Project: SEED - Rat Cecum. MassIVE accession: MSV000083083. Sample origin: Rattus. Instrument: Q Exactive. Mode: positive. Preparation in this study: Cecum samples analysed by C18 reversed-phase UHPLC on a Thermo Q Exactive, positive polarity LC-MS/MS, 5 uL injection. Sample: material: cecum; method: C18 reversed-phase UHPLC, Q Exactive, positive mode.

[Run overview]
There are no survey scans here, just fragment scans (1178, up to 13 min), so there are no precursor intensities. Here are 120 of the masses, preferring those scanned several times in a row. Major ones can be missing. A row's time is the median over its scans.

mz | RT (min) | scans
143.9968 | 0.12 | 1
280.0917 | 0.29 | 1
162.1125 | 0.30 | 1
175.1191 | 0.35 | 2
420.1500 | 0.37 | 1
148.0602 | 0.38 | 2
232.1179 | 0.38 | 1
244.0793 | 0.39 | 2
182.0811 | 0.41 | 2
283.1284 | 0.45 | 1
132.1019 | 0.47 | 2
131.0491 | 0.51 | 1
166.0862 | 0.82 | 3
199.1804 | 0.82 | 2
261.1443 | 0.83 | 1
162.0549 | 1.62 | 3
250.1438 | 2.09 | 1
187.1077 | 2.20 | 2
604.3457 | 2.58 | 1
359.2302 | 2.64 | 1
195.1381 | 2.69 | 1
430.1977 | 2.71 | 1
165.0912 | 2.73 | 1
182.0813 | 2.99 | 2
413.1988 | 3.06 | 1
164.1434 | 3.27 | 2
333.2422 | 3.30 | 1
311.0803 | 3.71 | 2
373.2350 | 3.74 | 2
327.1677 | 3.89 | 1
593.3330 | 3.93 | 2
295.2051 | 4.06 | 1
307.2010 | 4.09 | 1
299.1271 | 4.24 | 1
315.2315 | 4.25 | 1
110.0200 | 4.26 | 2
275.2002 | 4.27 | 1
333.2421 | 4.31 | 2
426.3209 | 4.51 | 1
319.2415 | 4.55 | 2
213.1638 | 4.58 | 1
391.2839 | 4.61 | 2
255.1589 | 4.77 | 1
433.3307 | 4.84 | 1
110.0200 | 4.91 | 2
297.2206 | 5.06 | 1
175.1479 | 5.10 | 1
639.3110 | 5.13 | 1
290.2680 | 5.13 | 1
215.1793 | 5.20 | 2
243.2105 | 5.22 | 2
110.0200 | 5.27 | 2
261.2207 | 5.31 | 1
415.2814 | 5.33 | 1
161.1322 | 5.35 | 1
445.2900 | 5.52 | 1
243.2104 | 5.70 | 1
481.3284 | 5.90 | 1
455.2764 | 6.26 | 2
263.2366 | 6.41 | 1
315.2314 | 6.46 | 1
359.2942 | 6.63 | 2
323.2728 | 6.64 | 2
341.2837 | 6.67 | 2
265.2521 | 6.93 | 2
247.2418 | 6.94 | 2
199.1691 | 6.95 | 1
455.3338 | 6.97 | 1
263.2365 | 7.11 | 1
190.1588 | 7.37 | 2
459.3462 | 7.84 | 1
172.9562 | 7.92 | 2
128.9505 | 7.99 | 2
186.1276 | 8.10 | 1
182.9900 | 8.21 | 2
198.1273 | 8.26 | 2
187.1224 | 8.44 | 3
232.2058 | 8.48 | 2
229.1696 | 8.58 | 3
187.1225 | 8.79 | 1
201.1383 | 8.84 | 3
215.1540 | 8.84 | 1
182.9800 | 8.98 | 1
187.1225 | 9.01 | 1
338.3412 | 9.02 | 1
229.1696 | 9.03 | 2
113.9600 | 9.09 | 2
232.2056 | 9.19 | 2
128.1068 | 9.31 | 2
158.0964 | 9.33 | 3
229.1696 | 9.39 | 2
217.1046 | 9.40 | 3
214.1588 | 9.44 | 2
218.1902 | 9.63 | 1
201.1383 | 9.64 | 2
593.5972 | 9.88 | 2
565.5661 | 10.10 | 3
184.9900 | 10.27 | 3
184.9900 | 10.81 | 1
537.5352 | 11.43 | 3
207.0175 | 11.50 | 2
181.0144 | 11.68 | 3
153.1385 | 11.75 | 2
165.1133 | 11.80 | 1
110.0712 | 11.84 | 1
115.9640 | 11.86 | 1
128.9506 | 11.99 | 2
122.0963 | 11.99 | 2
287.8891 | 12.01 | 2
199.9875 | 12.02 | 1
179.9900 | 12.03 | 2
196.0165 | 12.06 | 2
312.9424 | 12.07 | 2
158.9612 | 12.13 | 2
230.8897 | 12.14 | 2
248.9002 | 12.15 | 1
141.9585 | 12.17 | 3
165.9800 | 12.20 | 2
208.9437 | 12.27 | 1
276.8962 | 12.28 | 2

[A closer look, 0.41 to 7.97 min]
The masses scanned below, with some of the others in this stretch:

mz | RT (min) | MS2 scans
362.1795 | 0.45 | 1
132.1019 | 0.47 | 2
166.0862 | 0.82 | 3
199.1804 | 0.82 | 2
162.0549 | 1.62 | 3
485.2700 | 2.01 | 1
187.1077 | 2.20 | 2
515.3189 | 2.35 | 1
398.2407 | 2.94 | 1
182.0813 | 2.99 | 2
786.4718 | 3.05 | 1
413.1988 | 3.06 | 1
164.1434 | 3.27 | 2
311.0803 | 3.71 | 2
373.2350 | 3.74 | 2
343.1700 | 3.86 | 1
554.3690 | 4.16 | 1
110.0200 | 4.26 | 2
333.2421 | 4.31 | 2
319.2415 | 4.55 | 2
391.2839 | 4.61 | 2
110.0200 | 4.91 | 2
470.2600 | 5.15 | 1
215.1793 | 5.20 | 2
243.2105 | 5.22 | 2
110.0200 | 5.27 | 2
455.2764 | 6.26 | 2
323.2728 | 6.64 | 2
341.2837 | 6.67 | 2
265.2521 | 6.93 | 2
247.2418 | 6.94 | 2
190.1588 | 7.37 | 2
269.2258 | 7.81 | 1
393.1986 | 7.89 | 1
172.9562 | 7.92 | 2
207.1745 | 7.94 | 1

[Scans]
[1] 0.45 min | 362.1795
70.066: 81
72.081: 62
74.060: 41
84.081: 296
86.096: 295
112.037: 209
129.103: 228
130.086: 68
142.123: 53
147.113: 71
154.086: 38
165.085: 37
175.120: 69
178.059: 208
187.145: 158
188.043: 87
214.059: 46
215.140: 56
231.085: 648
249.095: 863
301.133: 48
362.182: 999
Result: By mass alone: 147.113 C6H15N2O2+, 142.123 C8H16NO+, 130.086 C6H12NO2+, 129.103 C6H13N2O+, 86.096 C5H12N+, 84.081 C5H10N+, 72.081 C4H10N+, 70.066 C4H8N+. No formula scored well. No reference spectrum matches.

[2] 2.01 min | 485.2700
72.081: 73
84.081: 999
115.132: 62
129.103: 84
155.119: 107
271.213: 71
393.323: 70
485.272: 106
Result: By mass alone: 129.103 C6H13N2O+, 84.081 C5H10N+, 72.081 C4H10N+. Ranked ion formulas (unconfirmed): C20H41N2O11+, score 0.13. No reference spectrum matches.

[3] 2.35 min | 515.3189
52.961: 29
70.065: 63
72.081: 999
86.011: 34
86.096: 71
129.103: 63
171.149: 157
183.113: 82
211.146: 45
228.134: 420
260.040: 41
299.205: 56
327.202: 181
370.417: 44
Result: C23H43N6O7+; most likely C23H42N6O7 as [M+H]+. No structure assigned. Class: Carboxylic acids and derivatives.
Fragment ions: m/z 327.202 C15H27N4O4+; m/z 260.040 C10H6N5O4+; m/z 228.134 C10H18N3O3+; m/z 183.113 C9H15N2O2+; m/z 171.149 C9H19N2O+; m/z 129.103 C6H13N2O+; m/z 86.096 C5H12N+; m/z 72.081 C4H10N+; m/z 70.065 C4H8N+
Chance of each structure for C23H42N6O7 [M+H]+: CC(NC(=O)C(NC(=O)C(C)NC(=O)CNC(=O)C(NC(=O)C(N)C(C)C)C(C)C)C(C)C)C(=O)O (in silico): 13%; something else: 87%

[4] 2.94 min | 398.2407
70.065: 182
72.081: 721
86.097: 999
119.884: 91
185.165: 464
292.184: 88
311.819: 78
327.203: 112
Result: By mass alone: 86.097 C5H12N+, 72.081 C4H10N+, 70.065 C4H8N+. No formula scored well. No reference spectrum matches.

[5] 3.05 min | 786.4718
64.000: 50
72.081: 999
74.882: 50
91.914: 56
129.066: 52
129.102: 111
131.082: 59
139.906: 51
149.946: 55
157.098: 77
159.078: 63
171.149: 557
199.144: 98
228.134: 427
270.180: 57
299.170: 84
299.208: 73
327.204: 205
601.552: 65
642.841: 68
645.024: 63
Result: By mass alone: 171.149 C9H19N2O+, 157.098 C7H13N2O2+, 129.102 C6H13N2O+, 129.066 C5H9N2O2+, 72.081 C4H10N+. No formula scored well. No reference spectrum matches.

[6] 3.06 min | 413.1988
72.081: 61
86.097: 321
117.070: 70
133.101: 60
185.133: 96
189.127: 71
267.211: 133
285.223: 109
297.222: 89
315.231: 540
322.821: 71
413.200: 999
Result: By mass alone: 133.101 C10H13+, 117.070 C9H9+, 86.097 C5H12N+. No formula scored well. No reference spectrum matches.

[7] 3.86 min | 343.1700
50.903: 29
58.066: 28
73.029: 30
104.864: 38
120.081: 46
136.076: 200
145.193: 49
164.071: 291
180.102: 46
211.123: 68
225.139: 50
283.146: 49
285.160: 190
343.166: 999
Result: By mass alone: 136.076 C8H10NO+, 120.081 C8H10N+, 58.066 C3H8N+. No formula scored well. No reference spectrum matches.

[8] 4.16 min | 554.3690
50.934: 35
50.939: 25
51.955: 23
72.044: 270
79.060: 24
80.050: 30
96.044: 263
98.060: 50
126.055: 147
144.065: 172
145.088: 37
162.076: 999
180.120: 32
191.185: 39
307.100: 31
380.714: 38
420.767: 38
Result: C30H52NO8+; most likely C30H51NO8 as [M+H]+. No structure assigned. Class: Steroids and steroid derivatives.
Fragment ions: m/z 162.076 C6H12NO4+; m/z 144.065 C6H10NO3+; m/z 126.055 C6H8NO2+; m/z 98.060 C5H8NO+; m/z 96.044 C5H6NO+; m/z 72.044 C3H6NO+

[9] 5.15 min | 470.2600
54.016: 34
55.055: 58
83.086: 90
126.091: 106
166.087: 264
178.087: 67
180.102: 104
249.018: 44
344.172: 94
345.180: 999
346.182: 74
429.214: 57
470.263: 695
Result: By mass alone: 166.087 C9H12NO2+, 126.091 C7H12NO+, 83.086 C6H11+, 55.055 C4H7+. No formula scored well. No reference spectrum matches.

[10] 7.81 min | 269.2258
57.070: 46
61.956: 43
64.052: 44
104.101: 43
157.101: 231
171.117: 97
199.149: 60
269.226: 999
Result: Best ion formula, uncertain: C20H29+.
Fragment ions: m/z 269.226 C20H29+ (precursor); m/z 171.117 C13H15+; m/z 157.101 C12H13+; m/z 57.070 C4H9+

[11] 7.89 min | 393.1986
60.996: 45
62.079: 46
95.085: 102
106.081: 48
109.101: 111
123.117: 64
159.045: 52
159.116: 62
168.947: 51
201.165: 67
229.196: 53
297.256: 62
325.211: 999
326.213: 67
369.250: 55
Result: By mass alone: 159.116 C12H15+, 123.117 C9H15+, 109.101 C8H13+, 95.085 C7H11+. No formula scored well. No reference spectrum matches.

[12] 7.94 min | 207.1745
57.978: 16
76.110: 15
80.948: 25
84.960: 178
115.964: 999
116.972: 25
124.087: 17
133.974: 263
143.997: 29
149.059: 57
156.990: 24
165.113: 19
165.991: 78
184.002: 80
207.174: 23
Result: Composition C14H23O+; not identified further. This scan alone may not settle the call. Much of the strong signal is not assigned to this ion.

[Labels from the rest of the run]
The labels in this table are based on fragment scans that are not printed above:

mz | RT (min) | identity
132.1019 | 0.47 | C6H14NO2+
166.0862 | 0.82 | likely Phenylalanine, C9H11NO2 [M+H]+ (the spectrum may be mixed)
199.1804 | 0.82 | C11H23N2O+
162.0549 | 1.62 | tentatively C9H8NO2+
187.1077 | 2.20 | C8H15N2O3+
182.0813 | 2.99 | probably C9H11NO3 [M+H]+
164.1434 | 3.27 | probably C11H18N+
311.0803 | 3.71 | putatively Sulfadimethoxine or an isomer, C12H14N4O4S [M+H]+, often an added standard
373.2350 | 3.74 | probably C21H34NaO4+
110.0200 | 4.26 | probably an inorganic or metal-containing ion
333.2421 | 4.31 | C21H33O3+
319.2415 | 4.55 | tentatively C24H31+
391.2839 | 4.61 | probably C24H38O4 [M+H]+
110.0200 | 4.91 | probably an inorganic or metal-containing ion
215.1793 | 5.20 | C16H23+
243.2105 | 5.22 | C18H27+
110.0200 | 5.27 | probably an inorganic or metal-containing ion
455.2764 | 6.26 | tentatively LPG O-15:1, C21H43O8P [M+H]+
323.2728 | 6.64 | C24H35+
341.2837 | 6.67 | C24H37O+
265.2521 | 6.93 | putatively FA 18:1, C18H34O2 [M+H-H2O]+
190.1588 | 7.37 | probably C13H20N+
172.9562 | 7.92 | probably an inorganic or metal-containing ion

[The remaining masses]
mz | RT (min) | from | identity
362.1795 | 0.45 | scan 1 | unknown
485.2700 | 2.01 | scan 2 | unknown
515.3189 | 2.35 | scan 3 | probably C23H42N6O7 [M+H]+
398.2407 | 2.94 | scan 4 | unknown
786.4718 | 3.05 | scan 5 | unknown
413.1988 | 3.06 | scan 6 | unknown
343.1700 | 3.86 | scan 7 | unknown
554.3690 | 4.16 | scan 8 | probably C30H51NO8 [M+H]+
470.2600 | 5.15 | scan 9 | unknown
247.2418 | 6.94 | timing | probably [M+H-2H2O]+ of the molecule that gives 265.2521 (putatively FA 18:1)
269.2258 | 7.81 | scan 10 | tentatively C20H29+
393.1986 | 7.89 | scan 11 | unknown
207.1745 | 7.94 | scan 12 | probably C14H23O+ (the spectrum may be mixed)

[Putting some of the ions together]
- At 6.93 min, 2 masses probably come from one molecule, putatively FA 18:1 (C18H34O2): 265.2521 [M+H-H2O]+ and 247.2418 [M+H-2H2O]+.